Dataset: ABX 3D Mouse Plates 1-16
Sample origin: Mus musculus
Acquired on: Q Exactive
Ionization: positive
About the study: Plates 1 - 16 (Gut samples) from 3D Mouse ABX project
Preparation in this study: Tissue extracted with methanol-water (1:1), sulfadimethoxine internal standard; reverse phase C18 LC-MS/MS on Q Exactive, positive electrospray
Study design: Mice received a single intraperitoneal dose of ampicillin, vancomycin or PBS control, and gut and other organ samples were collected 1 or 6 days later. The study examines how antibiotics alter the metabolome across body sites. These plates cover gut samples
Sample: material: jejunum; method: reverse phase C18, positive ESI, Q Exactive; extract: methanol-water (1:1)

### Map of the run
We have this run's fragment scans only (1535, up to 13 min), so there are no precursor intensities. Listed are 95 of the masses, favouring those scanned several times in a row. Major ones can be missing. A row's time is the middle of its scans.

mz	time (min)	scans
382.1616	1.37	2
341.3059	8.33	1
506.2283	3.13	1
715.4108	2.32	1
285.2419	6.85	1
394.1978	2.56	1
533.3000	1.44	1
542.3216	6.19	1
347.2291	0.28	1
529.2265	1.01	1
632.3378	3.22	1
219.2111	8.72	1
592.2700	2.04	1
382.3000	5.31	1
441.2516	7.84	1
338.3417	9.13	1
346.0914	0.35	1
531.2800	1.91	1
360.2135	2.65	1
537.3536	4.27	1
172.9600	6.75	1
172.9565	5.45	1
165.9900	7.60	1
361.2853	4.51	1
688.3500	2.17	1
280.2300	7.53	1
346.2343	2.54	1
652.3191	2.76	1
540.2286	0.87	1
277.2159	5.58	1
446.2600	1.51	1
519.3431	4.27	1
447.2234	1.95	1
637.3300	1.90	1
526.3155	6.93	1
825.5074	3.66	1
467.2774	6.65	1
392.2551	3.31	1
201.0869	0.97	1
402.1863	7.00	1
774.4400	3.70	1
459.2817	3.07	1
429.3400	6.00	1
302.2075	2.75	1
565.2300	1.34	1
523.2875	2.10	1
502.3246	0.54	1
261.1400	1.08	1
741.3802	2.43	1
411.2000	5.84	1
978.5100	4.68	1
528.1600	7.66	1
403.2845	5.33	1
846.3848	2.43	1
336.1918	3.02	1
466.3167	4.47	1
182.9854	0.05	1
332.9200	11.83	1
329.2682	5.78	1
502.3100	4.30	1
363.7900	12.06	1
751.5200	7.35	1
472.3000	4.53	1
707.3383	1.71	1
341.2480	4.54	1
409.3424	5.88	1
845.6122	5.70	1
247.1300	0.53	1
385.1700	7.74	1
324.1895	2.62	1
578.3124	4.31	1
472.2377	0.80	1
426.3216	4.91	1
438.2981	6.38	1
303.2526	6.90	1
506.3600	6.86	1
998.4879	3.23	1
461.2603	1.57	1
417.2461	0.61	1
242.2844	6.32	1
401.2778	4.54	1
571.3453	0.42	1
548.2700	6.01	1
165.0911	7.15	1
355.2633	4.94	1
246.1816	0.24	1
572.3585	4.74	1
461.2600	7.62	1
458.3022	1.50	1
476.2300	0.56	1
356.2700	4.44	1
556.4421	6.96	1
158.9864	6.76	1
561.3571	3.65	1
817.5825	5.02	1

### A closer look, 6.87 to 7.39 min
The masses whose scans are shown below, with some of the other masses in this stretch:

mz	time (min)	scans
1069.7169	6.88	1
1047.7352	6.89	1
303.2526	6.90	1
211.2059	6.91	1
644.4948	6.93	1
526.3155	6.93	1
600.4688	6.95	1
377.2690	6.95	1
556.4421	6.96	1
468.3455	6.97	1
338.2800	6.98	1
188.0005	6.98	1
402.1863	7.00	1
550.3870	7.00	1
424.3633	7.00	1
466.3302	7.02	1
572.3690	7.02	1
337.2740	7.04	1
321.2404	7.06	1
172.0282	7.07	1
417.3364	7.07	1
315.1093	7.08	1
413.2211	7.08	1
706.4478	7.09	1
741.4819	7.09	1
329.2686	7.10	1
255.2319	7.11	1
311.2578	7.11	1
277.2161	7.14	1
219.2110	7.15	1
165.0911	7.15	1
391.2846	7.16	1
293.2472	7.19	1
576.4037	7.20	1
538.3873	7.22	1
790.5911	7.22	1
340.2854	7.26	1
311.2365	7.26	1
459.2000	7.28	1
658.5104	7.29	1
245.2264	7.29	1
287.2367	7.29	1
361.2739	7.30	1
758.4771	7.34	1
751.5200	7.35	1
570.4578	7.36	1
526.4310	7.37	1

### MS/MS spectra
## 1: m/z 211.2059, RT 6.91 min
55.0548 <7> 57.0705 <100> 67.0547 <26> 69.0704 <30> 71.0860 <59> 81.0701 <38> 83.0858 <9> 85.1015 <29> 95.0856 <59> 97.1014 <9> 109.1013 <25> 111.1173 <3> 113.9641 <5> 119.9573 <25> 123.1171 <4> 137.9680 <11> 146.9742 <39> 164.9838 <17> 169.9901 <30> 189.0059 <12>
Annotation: Tentatively Myristic acid, CCCCCCCCCCCCCC(=O)O or a related isomer (C14H28O2, [M+H-H2O]+). Confidence 0.65. Likely class: Fatty Acyls.
Peak formulas, by exact mass:
- 123.1171: C9H15+
- 109.1013: C8H13+
- 97.1014: C7H13+
- 95.0856: C7H11+
- 85.1015: C6H13+
- 83.0858: C6H11+
- 81.0701: C6H9+
- 71.0860: C5H11+
- 69.0704: C5H9+
- 67.0547: C5H7+
- 57.0705: C4H9+
- 55.0548: C4H7+

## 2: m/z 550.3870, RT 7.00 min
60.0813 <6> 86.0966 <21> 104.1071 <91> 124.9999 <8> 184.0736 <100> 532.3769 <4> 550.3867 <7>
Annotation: Fragments are those of a lysophosphatidylcholine. Mass fits LPC 20:1, C28H56NO7P, as [M+H]+. The chain is known only by its carbons and double bonds.
Peak formulas, by exact mass:
- 550.3867: C28H57NO7P+ precursor
- 532.3769: C28H55NO6P+
- 184.0736: C5H15NO4P+
- 124.9999: C2H6O4P+
- 104.1071: C5H14NO+
- 86.0966: C5H12N+
- 60.0813: C3H10N+

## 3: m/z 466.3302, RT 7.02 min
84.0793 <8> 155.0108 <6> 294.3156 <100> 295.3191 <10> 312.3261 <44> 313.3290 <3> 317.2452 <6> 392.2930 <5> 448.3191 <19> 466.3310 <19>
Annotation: Ion C23H49NO6P+, likely [M+H]+ of C23H48NO6P; structure open. Confidence 0.95. Likely class: Glycerophospholipids.
Peak formulas, by exact mass:
- 466.3310: C23H49NO6P+ precursor
- 448.3191: C23H47NO5P+
- 392.2930: C20H43NO4P+
- 312.3261: C20H42NO+
- 294.3156: C20H40N+
- 155.0108: C3H8O5P+

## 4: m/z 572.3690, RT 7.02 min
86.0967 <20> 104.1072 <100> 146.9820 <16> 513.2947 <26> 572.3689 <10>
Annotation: Comes out with scan 2, and the two masses fit one molecule, C28H56NO7P, as [M+H]+ there and [M+Na]+ here. The ion is then C28H56NNaO7P+.
Peak formulas, by exact mass:
- 572.3689: C28H56NNaO7P+ precursor
- 513.2947: C25H47NaO7P+
- 146.9820: C2H5NaO4P+
- 104.1072: C5H14NO+
- 86.0967: C5H12N+

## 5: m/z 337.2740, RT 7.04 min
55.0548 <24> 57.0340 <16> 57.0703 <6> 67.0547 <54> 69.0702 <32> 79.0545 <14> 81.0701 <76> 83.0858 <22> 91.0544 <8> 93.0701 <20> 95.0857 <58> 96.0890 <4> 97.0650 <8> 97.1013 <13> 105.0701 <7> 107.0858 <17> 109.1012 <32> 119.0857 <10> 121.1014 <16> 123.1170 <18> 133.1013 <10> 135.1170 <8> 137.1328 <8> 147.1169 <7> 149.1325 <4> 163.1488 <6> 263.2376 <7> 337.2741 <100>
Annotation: The ion is C21H37O3+. Confidence 1.00.
Peak formulas, by exact mass:
- 337.2741: C21H37O3+ precursor
- 263.2376: C18H31O+
- 163.1488: C12H19+
- 149.1325: C11H17+
- 147.1169: C11H15+
- 137.1328: C10H17+
- 135.1170: C10H15+
- 133.1013: C10H13+
- 123.1170: C9H15+
- 121.1014: C9H13+
- 119.0857: C9H11+
- 109.1012: C8H13+
- 107.0858: C8H11+
- 105.0701: C8H9+
- 97.1013: C7H13+
- 97.0650: C6H9O+
- 95.0857: C7H11+
- 93.0701: C7H9+
- 91.0544: C7H7+
- 83.0858: C6H11+
- 81.0701: C6H9+
- 79.0545: C6H7+
- 69.0702: C5H9+
- 67.0547: C5H7+
- 57.0703: C4H9+
- 57.0340: C3H5O+
- 55.0548: C4H7+

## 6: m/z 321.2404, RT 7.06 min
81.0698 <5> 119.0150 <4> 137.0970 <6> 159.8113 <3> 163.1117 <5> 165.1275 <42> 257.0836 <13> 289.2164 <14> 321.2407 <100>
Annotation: Tentative composition C18H34NaO3+. Another ion of the same compound would help confirm this. Confidence 0.65.
Peak formulas, by exact mass:
- 321.2407: C18H34NaO3+ precursor
- 165.1275: C11H17O+
- 163.1117: C11H15O+
- 137.0970: C9H13O+
- 81.0698: C6H9+

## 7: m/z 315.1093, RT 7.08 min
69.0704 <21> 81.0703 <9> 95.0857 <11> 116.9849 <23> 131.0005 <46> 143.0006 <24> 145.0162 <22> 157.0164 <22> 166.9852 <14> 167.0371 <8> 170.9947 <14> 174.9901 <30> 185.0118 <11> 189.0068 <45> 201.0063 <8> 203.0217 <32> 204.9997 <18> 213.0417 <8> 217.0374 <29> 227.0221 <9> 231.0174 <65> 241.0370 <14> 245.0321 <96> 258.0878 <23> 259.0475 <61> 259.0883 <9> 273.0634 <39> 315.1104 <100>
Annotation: Losses from the precursor: C3H6 to 273.0634, C4H8 to 259.0475. Small ions: 95.0857 C7H11+, 81.0703 C6H9+, 69.0704 C5H9+. No confident formula. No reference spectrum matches.

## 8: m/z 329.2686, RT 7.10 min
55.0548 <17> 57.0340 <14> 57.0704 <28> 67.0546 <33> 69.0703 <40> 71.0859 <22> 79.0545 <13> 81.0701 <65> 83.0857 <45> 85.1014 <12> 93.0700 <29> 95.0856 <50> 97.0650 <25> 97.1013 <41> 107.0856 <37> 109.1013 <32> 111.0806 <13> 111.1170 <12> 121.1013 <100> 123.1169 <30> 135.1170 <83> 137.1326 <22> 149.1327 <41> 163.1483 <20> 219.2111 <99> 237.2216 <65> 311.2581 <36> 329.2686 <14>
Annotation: Ion C19H37O4+, likely [M+H]+ of C19H36O4; structure open. Confidence 0.98. Likely class: Glycerolipids.
Peak formulas, by exact mass:
- 329.2686: C19H37O4+ precursor
- 311.2581: C19H35O3+
- 237.2216: C16H29O+
- 219.2111: C16H27+
- 163.1483: C12H19+
- 149.1327: C11H17+
- 137.1326: C10H17+
- 135.1170: C10H15+
- 123.1169: C9H15+
- 121.1013: C9H13+
- 111.1170: C8H15+
- 111.0806: C7H11O+
- 109.1013: C8H13+
- 107.0856: C8H11+
- 97.1013: C7H13+
- 97.0650: C6H9O+
- 95.0856: C7H11+
- 93.0700: C7H9+
- 85.1014: C6H13+
- 83.0857: C6H11+
- 81.0701: C6H9+
- 79.0545: C6H7+
- 71.0859: C5H11+
- 69.0703: C5H9+
- 67.0546: C5H7+
- 57.0704: C4H9+
- 57.0340: C3H5O+
- 55.0548: C4H7+

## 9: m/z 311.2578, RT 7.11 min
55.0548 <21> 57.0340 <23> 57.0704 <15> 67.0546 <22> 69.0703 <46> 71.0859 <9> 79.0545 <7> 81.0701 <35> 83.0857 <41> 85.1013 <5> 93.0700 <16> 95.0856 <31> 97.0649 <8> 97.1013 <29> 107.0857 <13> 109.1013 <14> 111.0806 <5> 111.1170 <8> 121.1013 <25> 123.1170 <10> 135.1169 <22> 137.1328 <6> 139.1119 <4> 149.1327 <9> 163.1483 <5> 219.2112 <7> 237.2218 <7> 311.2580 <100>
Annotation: Elutes with scan 8, and the two masses fit one molecule, C19H36O4, as [M+H]+ there and [M+H-H2O]+ here. That would make the ion C19H35O3+.
Peak formulas, by exact mass:
- 311.2580: C19H35O3+ precursor
- 237.2218: C16H29O+
- 219.2112: C16H27+
- 163.1483: C12H19+
- 149.1327: C11H17+
- 139.1119: C9H15O+
- 137.1328: C10H17+
- 135.1169: C10H15+
- 123.1170: C9H15+
- 121.1013: C9H13+
- 111.1170: C8H15+
- 111.0806: C7H11O+
- 109.1013: C8H13+
- 107.0857: C8H11+
- 97.1013: C7H13+
- 97.0649: C6H9O+
- 95.0856: C7H11+
- 93.0700: C7H9+
- 85.1013: C6H13+
- 83.0857: C6H11+
- 81.0701: C6H9+
- 79.0545: C6H7+
- 71.0859: C5H11+
- 69.0703: C5H9+
- 67.0546: C5H7+
- 57.0704: C4H9+
- 57.0340: C3H5O+
- 55.0548: C4H7+

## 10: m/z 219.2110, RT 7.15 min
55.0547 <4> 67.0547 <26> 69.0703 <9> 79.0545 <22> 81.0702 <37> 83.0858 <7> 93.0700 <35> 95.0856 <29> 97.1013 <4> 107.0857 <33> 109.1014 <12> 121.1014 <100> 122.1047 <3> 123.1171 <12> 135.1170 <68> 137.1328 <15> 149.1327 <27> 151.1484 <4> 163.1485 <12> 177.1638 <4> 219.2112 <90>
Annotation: The ion is C16H27+. May be an in-source fragment. Confidence 1.00.
Peak formulas, by exact mass:
- 219.2112: C16H27+ precursor
- 177.1638: C13H21+
- 163.1485: C12H19+
- 149.1327: C11H17+
- 137.1328: C10H17+
- 135.1170: C10H15+
- 123.1171: C9H15+
- 121.1014: C9H13+
- 109.1014: C8H13+
- 107.0857: C8H11+
- 95.0856: C7H11+
- 93.0700: C7H9+
- 83.0858: C6H11+
- 81.0702: C6H9+
- 79.0545: C6H7+
- 69.0703: C5H9+
- 67.0547: C5H7+

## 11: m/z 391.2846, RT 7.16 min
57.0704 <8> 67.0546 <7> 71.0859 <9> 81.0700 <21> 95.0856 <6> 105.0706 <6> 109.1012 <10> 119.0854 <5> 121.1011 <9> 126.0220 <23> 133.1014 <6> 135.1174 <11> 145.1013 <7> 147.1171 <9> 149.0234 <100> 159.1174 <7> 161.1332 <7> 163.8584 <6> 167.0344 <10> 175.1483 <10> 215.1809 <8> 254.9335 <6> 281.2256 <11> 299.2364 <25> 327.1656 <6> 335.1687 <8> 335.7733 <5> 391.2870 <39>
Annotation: Ion C24H39O4+, likely [M+H]+ of C24H38O4; structure open. Confidence 0.86.
Peak formulas, by exact mass:
- 391.2870: C24H39O4+ precursor
- 299.2364: C21H31O+
- 281.2256: C21H29+
- 175.1483: C13H19+
- 167.0344: C8H7O4+
- 161.1332: C12H17+
- 159.1174: C12H15+
- 149.0234: C8H5O3+
- 147.1171: C11H15+
- 145.1013: C11H13+
- 135.1174: C10H15+
- 133.1014: C10H13+
- 121.1011: C9H13+
- 119.0854: C9H11+
- 109.1012: C8H13+
- 105.0706: C8H9+
- 95.0856: C7H11+
- 81.0700: C6H9+
- 71.0859: C5H11+
- 67.0546: C5H7+
- 57.0704: C4H9+
Structure candidates, most likely first:
- CC(=O)OC1CCC2(C)C(CCC3C2CCC2(C)C3CCC2(O)C=CCO)C1 as [M+H]+ 6%
- Butaprost, CCCC1(C(O)CC=CC2C(O)CC(=O)C2CCCCCCC(=O)OC)CCC1 as [M+H-H2O]+ 5%
- none of these 89%

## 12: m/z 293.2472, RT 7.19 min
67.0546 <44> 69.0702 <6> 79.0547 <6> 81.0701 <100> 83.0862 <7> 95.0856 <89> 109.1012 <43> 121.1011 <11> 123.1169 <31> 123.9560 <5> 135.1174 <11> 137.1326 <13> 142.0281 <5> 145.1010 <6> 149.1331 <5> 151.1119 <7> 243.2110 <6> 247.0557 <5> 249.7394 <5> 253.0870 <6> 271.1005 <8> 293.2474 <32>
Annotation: The ion is C19H33O2+. Confidence 1.00.
Peak formulas, by exact mass:
- 293.2474: C19H33O2+ precursor
- 243.2110: C18H27+
- 151.1119: C10H15O+
- 149.1331: C11H17+
- 145.1010: C11H13+
- 137.1326: C10H17+
- 135.1174: C10H15+
- 123.1169: C9H15+
- 121.1011: C9H13+
- 109.1012: C8H13+
- 95.0856: C7H11+
- 83.0862: C6H11+
- 81.0701: C6H9+
- 79.0547: C6H7+
- 69.0702: C5H9+
- 67.0546: C5H7+

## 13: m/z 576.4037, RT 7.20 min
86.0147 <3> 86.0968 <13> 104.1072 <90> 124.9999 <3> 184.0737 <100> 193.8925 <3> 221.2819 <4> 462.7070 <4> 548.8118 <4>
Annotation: lysophosphatidylcholine; LPC 22:2; C30H58NO7P; [M+H]+. Double-bond position and branching are not determined.
Peak formulas, by exact mass:
- 184.0737: C5H15NO4P+
- 104.1072: C5H14NO+
- 86.0968: C5H12N+

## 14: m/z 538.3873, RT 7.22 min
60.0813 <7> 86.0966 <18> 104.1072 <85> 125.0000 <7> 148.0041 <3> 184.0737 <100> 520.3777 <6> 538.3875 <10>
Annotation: [M+H]+ of LPC 19:0, C27H56NO7P (rule-based lipid annotation).
Peak formulas, by exact mass:
- 538.3875: C27H57NO7P+ precursor
- 520.3777: C27H55NO6P+
- 184.0737: C5H15NO4P+
- 125.0000: C2H6O4P+
- 104.1072: C5H14NO+
- 86.0966: C5H12N+
- 60.0813: C3H10N+

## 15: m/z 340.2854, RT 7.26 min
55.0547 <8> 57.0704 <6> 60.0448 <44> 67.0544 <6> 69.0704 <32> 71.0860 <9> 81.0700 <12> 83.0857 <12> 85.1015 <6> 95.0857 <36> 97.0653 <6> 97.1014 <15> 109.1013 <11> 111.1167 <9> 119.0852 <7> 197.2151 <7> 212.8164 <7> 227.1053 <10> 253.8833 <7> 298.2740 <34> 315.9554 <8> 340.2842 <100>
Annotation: The ion is C20H38NO3+. Confidence 1.00.
Peak formulas, by exact mass:
- 340.2842: C20H38NO3+ precursor
- 298.2740: C18H36NO2+
- 119.0852: C9H11+
- 111.1167: C8H15+
- 109.1013: C8H13+
- 97.1014: C7H13+
- 97.0653: C6H9O+
- 95.0857: C7H11+
- 85.1015: C6H13+
- 83.0857: C6H11+
- 81.0700: C6H9+
- 71.0860: C5H11+
- 69.0704: C5H9+
- 67.0544: C5H7+
- 60.0448: C2H6NO+
- 57.0704: C4H9+
- 55.0547: C4H7+

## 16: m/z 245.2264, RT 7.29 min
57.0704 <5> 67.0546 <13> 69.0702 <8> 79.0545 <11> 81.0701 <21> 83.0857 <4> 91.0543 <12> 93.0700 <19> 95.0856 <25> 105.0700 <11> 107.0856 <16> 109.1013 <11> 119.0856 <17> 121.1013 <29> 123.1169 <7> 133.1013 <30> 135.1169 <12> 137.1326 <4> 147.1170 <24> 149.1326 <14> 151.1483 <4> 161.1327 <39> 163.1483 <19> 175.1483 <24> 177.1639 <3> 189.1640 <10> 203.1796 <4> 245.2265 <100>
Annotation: The ion is C18H29+. Confidence 1.00.
Peak formulas, by exact mass:
- 245.2265: C18H29+ precursor
- 203.1796: C15H23+
- 189.1640: C14H21+
- 177.1639: C13H21+
- 175.1483: C13H19+
- 163.1483: C12H19+
- 161.1327: C12H17+
- 151.1483: C11H19+
- 149.1326: C11H17+
- 147.1170: C11H15+
- 137.1326: C10H17+
- 135.1169: C10H15+
- 133.1013: C10H13+
- 123.1169: C9H15+
- 121.1013: C9H13+
- 119.0856: C9H11+
- 109.1013: C8H13+
- 107.0856: C8H11+
- 105.0700: C8H9+
- 95.0856: C7H11+
- 93.0700: C7H9+
- 91.0543: C7H7+
- 83.0857: C6H11+
- 81.0701: C6H9+
- 79.0545: C6H7+
- 69.0702: C5H9+
- 67.0546: C5H7+
- 57.0704: C4H9+

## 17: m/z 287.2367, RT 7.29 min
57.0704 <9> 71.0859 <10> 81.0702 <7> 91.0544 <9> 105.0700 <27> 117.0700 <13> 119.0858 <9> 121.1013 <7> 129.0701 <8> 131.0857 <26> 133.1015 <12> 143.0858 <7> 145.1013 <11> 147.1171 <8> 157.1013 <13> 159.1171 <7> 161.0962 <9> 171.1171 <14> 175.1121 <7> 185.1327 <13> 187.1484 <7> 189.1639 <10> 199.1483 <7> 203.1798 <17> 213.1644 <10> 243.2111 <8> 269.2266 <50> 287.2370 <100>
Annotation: The ion is C20H31O+. Confidence 1.00.
Peak formulas, by exact mass:
- 287.2370: C20H31O+ precursor
- 269.2266: C20H29+
- 243.2111: C18H27+
- 213.1644: C16H21+
- 203.1798: C15H23+
- 199.1483: C15H19+
- 189.1639: C14H21+
- 187.1484: C14H19+
- 185.1327: C14H17+
- 175.1121: C12H15O+
- 171.1171: C13H15+
- 161.0962: C11H13O+
- 159.1171: C12H15+
- 157.1013: C12H13+
- 147.1171: C11H15+
- 145.1013: C11H13+
- 143.0858: C11H11+
- 133.1015: C10H13+
- 131.0857: C10H11+
- 129.0701: C10H9+
- 121.1013: C9H13+
- 119.0858: C9H11+
- 117.0700: C9H9+
- 105.0700: C8H9+
- 91.0544: C7H7+
- 81.0702: C6H9+
- 71.0859: C5H11+
- 57.0704: C4H9+

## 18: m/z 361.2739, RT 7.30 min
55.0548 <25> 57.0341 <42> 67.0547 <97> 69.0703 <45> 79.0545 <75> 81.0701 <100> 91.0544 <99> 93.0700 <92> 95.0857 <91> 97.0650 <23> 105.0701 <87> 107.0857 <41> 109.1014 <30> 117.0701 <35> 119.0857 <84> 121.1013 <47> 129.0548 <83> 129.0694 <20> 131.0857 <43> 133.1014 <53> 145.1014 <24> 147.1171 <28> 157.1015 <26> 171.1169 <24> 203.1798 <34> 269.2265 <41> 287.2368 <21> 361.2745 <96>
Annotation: The ion is C23H37O3+. Confidence 1.00.
Peak formulas, by exact mass:
- 361.2745: C23H37O3+ precursor
- 287.2368: C20H31O+
- 269.2265: C20H29+
- 203.1798: C15H23+
- 171.1169: C13H15+
- 157.1015: C12H13+
- 147.1171: C11H15+
- 145.1014: C11H13+
- 133.1014: C10H13+
- 131.0857: C10H11+
- 129.0694: C10H9+
- 129.0548: C6H9O3+
- 121.1013: C9H13+
- 119.0857: C9H11+
- 117.0701: C9H9+
- 109.1014: C8H13+
- 107.0857: C8H11+
- 105.0701: C8H9+
- 97.0650: C6H9O+
- 95.0857: C7H11+
- 93.0700: C7H9+
- 91.0544: C7H7+
- 81.0701: C6H9+
- 79.0545: C6H7+
- 69.0703: C5H9+
- 67.0547: C5H7+
- 57.0341: C3H5O+
- 55.0548: C4H7+

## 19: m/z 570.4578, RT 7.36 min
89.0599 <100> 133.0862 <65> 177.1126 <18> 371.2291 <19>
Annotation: Ion C29H64NO9+, likely [M+NH4]+ of C29H60O9; structure open. Confidence 0.96. Likely class: Organooxygen compounds.
Peak formulas, by exact mass:
- 371.2291: C16H35O9+
- 177.1126: C8H17O4+
- 133.0862: C6H13O3+
- 89.0599: C4H9O2+
Structure candidates for C29H60O9 [M+NH4]+, most likely first:
- CCCCCCCCCCCC(C)OCCOCCOCCOCCOCCOCCOCCOCCO 26%
- CCCCCCCCCCCCCOCCOCCOCCOCCOCCOCCOCCOCCO 14%
- CCCCCCCCCCC(CC)OCCOCCOCCOCCOCCOCCOCCOCCO (in silico) 4%
- CCCCCCC(CCCCCC)OCCOCCOCCOCCOCCOCCOCCOCCO (in silico) 3%
- none of these 53%

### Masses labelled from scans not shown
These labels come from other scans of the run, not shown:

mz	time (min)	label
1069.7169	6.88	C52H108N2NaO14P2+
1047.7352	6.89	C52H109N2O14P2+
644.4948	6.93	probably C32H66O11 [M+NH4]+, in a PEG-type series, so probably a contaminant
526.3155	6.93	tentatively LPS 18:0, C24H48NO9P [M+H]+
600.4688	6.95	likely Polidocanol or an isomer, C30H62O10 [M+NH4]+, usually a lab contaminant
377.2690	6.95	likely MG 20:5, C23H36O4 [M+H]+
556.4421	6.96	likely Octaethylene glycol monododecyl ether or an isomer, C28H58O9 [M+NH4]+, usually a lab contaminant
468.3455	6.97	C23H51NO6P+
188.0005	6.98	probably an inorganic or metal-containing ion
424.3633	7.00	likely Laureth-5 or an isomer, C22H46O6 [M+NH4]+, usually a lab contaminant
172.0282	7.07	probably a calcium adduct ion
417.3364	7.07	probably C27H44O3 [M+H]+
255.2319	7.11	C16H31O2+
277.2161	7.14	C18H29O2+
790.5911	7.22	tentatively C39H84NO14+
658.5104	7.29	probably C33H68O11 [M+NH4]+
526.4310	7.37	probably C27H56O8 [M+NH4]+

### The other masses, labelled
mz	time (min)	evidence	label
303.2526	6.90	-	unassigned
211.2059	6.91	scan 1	tentatively Myristic acid or an isomer, C14H28O2 [M+H-H2O]+
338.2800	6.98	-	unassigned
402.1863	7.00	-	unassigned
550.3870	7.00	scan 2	LPC 20:1, C28H56NO7P [M+H]+
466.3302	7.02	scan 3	probably C23H48NO6P [M+H]+
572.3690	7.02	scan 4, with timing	probably [M+Na]+ of the molecule that gives 550.3870 (LPC 20:1)
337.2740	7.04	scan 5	C21H37O3+
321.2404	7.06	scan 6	tentatively C18H34NaO3+
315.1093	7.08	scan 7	unassigned
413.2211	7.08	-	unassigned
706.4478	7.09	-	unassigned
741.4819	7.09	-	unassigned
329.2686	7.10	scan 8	probably C19H36O4 [M+H]+
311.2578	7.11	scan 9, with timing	probably [M+H-H2O]+ of the molecule that gives 329.2686 (C19H36O4)
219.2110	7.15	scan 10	C16H27+
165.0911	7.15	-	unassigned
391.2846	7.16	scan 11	probably C24H38O4 [M+H]+
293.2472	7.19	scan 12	C19H33O2+
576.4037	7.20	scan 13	LPC 22:2, C30H58NO7P [M+H]+
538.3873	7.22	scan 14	LPC 19:0, C27H56NO7P [M+H]+
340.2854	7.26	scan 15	C20H38NO3+
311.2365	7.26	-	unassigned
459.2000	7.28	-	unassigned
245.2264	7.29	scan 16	C18H29+
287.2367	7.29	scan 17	C20H31O+
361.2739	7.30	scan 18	C23H37O3+
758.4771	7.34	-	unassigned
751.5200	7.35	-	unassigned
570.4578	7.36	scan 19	probably C29H60O9 [M+NH4]+

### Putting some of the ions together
- At 7.00 min, 2 masses probably come from one molecule, LPC 20:1 (C28H56NO7P): 550.3870 [M+H]+ and 572.3690 [M+Na]+.
- At 7.10 min, 2 masses probably come from one molecule, C19H36O4: 329.2686 [M+H]+ and 311.2578 [M+H-H2O]+.